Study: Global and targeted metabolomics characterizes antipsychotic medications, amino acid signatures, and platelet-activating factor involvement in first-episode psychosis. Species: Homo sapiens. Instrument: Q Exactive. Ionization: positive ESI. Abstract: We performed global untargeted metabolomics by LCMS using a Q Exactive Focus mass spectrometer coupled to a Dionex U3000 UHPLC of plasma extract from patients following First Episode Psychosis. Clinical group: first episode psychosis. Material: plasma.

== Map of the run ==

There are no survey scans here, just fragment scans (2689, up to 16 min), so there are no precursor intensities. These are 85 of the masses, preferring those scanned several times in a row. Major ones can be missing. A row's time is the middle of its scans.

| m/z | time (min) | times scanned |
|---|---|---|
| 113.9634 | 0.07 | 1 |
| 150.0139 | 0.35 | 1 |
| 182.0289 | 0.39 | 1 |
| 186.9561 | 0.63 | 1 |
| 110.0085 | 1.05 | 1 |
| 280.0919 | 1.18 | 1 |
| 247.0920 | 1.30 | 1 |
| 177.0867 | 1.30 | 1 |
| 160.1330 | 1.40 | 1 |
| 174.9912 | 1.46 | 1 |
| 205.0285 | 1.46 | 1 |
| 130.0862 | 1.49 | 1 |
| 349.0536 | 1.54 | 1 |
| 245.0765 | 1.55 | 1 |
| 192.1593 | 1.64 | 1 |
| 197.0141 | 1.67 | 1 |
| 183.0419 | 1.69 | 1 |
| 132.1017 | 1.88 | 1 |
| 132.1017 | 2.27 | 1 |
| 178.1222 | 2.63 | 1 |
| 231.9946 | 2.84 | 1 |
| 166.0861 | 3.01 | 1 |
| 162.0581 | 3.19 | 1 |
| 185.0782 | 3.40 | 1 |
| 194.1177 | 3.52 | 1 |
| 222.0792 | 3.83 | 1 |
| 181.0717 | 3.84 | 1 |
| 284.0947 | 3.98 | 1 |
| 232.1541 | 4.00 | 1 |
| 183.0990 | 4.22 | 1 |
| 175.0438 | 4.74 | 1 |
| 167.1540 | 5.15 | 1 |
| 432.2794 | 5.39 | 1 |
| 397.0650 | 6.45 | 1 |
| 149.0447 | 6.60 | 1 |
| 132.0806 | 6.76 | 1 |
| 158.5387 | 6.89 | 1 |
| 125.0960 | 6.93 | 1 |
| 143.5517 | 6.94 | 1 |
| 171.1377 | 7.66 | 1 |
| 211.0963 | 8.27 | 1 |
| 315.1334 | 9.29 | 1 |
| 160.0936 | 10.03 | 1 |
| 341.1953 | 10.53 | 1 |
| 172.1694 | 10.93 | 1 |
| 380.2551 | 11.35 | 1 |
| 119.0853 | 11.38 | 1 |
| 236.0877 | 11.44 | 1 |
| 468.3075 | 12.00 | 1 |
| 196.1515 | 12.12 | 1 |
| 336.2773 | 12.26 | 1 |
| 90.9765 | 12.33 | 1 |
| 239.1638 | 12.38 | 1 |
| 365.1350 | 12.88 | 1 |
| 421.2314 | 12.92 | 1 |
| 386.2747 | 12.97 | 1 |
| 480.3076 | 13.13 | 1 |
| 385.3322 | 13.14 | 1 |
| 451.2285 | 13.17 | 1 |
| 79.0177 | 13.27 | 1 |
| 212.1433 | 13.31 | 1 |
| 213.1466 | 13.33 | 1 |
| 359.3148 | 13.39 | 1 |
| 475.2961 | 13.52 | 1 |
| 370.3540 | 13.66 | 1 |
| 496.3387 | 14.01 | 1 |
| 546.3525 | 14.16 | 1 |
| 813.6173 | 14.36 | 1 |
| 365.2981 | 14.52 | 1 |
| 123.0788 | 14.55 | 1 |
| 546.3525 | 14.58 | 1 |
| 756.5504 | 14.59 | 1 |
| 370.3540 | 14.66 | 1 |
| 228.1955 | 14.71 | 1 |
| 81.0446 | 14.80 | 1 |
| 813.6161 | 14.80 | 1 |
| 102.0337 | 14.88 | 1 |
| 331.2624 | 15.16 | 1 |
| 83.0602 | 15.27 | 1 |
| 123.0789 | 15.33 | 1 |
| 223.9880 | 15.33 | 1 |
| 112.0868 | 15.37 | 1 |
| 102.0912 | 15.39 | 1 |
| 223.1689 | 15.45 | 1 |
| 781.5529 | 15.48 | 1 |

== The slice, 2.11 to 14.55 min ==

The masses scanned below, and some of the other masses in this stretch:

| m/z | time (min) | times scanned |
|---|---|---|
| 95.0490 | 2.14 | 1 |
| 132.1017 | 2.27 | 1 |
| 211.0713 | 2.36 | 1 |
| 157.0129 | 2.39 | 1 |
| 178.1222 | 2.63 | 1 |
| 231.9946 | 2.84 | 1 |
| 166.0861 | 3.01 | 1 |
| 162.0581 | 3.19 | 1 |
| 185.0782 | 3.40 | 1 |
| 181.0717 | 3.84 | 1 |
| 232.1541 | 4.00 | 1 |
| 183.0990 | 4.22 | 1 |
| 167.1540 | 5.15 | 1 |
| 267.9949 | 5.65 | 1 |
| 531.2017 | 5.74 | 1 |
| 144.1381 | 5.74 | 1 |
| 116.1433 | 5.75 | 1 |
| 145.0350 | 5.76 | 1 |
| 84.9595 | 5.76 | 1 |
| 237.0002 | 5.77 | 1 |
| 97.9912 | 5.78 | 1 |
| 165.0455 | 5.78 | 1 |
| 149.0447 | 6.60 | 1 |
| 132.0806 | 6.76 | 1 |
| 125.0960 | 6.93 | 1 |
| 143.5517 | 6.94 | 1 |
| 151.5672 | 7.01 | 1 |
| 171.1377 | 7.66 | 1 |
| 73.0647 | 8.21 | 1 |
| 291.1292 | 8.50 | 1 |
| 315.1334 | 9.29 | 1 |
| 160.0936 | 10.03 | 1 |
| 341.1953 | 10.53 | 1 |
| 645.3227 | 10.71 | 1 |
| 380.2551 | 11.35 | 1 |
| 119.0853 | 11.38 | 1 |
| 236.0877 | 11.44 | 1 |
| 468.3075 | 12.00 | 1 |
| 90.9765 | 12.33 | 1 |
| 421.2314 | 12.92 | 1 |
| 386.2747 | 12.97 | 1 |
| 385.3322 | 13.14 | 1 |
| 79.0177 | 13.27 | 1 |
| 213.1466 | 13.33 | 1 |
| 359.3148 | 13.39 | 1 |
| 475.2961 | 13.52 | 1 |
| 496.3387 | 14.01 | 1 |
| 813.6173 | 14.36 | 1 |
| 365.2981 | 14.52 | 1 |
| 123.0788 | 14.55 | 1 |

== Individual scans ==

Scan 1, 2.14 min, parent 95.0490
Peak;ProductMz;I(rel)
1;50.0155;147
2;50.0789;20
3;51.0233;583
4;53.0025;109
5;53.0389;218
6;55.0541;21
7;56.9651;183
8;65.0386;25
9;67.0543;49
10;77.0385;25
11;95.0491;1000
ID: Likely Phenol, Oc1ccccc1 (C6H6O, [M+H]+). Confidence 0.77. Likely class: Phenols.
Annotated peaks: 50.0155 C4H2+• | 51.0233 C4H3+ | 53.0025 C3HO+ | 53.0389 C4H5+ | 65.0386 C5H5+ | 67.0543 C5H7+ | 77.0385 C6H5+ phenyl | 95.0491 precursor
Chance of each structure for C6H6O [M+H]+: Phenol, Oc1ccccc1 77% | not listed 23%

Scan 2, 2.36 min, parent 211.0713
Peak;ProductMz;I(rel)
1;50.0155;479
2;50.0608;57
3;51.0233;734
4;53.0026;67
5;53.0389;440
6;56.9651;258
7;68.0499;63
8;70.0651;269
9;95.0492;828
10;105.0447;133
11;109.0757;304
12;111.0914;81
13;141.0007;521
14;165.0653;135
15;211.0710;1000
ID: Best ion formula, uncertain: C9H11N2O4+. Confidence 0.76.
Annotated peaks: 50.0155 C4H2+• | 51.0233 C4H3+ | 53.0026 C3HO+ | 53.0389 C4H5+ | 68.0499 C4H6N+ | 70.0651 C4H8N+ | 95.0492 C6H7O+ | 105.0447 C6H5N2+ | 109.0757 C6H9N2+ | 111.0914 C6H11N2+ | 165.0653 C8H9N2O2+ | 211.0710 precursor

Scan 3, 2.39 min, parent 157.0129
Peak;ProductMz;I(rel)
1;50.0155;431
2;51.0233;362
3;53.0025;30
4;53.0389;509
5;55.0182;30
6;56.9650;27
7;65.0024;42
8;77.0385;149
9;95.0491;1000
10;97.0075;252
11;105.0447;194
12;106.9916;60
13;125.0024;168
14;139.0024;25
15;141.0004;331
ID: Small ions: 53.0389 C4H5+, 51.0233 C4H3+. Formula: undetermined. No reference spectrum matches.

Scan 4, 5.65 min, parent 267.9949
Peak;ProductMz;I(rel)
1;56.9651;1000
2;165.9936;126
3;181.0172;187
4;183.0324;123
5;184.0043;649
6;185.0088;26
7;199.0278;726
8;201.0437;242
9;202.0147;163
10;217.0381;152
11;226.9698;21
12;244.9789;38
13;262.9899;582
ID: Reads as calcium adduct ion (CaC9H10NO4S+). Confidence 0.78.

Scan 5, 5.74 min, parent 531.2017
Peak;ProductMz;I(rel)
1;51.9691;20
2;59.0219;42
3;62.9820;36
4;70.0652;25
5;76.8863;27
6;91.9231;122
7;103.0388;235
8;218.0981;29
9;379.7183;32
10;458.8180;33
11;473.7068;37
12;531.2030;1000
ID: Small ions: 103.0388 C4H7O3+, 70.0652 C4H8N+. Formula: undetermined. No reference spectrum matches.

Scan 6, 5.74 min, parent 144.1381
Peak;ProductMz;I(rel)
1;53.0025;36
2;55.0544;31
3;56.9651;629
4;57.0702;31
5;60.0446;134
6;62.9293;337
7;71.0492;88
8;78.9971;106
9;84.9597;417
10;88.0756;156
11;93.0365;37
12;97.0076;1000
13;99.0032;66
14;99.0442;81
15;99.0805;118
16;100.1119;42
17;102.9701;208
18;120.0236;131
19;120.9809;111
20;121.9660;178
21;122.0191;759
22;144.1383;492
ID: Ion formula C8H18NO+; adduct and structure open. A better scan would help confirm this. Much of the strong signal is not assigned to this ion.

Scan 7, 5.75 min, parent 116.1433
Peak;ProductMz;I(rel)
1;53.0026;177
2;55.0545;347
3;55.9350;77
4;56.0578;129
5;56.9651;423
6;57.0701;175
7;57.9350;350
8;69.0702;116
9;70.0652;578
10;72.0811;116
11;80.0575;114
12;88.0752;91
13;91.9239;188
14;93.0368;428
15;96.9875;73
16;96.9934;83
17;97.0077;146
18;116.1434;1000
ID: Losses from the precursor: C3H9N to 57.0701. Small ions: 72.0811 C4H10N+, 57.0701 C4H9+. Formula: undetermined. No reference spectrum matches.

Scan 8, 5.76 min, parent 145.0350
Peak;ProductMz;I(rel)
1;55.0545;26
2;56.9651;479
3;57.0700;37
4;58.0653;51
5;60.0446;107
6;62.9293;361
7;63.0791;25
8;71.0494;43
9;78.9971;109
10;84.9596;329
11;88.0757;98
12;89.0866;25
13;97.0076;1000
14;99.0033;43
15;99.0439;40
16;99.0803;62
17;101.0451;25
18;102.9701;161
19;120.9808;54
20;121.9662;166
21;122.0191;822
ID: Formula: undetermined. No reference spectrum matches.

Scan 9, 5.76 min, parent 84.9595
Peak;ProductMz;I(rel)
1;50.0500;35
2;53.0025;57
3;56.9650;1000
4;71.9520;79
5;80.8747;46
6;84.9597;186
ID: Likely inorganic or metal-containing ion. Confidence 0.80.

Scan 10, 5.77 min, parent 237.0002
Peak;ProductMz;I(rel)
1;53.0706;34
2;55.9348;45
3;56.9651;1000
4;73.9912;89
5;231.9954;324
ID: Reads as calcium adduct ion (CaC8H9N2O2S+). Confidence 0.56.

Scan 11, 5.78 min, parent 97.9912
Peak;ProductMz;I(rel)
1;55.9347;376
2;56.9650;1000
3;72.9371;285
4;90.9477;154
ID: Likely inorganic or metal-containing ion. Confidence 0.80.

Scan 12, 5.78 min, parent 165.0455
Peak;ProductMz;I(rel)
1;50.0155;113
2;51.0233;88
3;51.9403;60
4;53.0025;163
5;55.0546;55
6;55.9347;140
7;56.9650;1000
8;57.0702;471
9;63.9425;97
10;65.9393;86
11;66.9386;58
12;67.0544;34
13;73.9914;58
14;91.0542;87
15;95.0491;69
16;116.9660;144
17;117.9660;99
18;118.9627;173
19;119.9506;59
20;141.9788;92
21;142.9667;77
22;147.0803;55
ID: Small ions: 91.0542 C7H7+, 51.0233 C4H3+. Formula: undetermined. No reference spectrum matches.

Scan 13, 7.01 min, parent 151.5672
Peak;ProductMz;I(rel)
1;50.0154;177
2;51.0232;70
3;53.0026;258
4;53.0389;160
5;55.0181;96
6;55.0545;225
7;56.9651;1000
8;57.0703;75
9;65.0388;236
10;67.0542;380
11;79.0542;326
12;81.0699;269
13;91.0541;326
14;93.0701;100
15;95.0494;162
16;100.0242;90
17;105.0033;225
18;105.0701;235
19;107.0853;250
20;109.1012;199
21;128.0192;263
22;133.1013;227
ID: Formula: undetermined. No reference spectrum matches.

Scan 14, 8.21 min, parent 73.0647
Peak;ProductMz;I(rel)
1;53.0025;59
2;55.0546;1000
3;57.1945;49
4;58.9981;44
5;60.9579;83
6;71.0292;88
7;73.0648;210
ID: Likely formula C4H8O ([M+H]+, ion C4H9O+). Confidence 0.96. Likely class: Organooxygen compounds.
Annotated peaks: 55.0546 C4H7+ | 73.0648 precursor
Chance of each structure for C4H8O [M+H]+: 2-methylpropanal, CC(C)C=O 9% | 3-Buten-1-ol, C=CCCO 9% | Cyclobutanol, OC1CCC1 9% | Butanone, CCC(C)=O 9% | Cyclopropylmethanol, OCC1CC1 4% | not listed 60%

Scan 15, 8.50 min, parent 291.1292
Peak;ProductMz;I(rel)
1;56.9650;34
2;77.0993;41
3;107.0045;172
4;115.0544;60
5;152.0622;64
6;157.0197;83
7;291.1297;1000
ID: [M]+ of C20H20P; best candidate, uncertain: Ethyltriphenylphosphonium, CC[P+](c1ccccc1)(c1ccccc1)c1ccccc1. Confidence 0.62. Likely class: Benzene and substituted derivatives.
Annotated peaks: 107.0045 C6H4P+ | 157.0197 C10H6P+ | 291.1297 precursor
Chance of each structure for C20H20P [M]+: Ethyltriphenylphosphonium, CC[P+](c1ccccc1)(c1ccccc1)c1ccccc1 62% | not listed 38%

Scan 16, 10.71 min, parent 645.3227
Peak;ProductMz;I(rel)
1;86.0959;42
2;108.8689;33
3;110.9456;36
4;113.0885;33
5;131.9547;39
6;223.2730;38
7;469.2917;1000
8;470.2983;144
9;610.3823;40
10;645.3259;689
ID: Best ion formula, uncertain: C33H50NaO11+. Confidence 0.85.
Annotated peaks: 469.2917 C27H42NaO5+ | 470.2983 C27H43NaO5+• | 645.3259 precursor

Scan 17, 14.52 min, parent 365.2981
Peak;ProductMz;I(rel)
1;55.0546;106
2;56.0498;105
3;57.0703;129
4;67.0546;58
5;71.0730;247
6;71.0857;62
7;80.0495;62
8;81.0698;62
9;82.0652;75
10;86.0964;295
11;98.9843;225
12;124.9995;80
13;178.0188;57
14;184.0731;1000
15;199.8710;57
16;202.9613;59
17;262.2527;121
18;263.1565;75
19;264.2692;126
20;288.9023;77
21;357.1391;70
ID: Small ions: 86.0964 C5H12N+, 82.0652 C5H8N+, 81.0698 C6H9+, 80.0495 C5H6N+, 71.0857 C5H11+, 67.0546 C5H7+, 57.0703 C4H9+, 56.0498 C3H6N+, 55.0546 C4H7+. Formula: undetermined. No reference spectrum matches.

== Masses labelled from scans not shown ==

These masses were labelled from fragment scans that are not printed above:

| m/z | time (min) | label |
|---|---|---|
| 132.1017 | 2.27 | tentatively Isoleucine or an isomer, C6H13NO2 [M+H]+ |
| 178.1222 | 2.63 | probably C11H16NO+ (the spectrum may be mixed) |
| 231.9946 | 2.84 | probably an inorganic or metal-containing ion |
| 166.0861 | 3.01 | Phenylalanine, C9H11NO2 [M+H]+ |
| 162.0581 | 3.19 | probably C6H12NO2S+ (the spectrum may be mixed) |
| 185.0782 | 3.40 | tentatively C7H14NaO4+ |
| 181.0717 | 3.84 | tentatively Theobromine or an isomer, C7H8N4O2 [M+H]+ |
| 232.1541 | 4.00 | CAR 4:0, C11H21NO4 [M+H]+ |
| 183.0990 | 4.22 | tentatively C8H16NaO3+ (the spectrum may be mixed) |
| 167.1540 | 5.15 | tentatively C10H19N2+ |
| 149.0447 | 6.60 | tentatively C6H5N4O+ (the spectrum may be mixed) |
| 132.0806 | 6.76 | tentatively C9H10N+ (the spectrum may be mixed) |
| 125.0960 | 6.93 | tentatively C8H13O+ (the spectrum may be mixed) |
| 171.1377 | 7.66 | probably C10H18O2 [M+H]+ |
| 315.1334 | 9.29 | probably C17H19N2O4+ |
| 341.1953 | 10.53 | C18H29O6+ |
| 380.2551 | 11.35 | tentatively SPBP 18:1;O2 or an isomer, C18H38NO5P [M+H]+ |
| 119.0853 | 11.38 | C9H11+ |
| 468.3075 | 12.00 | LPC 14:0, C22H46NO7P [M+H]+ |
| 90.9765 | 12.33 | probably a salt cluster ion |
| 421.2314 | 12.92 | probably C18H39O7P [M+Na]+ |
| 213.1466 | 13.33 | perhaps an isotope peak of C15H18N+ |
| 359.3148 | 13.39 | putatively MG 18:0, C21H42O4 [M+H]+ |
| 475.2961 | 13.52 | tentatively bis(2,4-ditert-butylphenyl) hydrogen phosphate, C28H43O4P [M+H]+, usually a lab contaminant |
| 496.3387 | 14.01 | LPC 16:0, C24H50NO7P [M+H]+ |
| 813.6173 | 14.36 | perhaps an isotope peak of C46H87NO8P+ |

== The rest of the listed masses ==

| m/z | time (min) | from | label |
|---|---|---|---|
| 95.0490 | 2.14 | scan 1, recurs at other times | likely Phenol, C6H6O [M+H]+ (perhaps background, or a peak's tail) |
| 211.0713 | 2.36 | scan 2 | tentatively C9H11N2O4+ |
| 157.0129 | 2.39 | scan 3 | unknown |
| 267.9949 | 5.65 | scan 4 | probably a calcium adduct ion |
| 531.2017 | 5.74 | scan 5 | unknown |
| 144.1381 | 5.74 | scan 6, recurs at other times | probably C8H18NO+ (the spectrum may be mixed) (perhaps background, or a peak's tail) |
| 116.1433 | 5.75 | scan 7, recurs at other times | unknown (perhaps background, or a peak's tail) |
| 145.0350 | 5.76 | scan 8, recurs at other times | unknown (perhaps background, or a peak's tail) |
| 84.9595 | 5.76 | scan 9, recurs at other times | probably an inorganic or metal-containing ion (perhaps background, or a peak's tail) |
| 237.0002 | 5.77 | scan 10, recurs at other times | probably a calcium adduct ion (perhaps background, or a peak's tail) |
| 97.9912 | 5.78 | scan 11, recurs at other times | probably an inorganic or metal-containing ion (perhaps background, or a peak's tail) |
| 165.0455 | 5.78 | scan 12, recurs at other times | unknown (perhaps background, or a peak's tail) |
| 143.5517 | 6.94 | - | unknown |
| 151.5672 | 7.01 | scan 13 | unknown |
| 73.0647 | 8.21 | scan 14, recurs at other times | probably C4H8O [M+H]+ (perhaps background, or a peak's tail) |
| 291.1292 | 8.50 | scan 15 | tentatively Ethyltriphenylphosphonium, C20H20P [M]+, usually a lab contaminant |
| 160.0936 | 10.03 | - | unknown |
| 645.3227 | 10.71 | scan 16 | tentatively C33H50NaO11+ |
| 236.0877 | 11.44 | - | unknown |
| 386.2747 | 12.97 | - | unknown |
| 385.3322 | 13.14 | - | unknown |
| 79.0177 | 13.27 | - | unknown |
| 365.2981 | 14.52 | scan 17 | unknown |
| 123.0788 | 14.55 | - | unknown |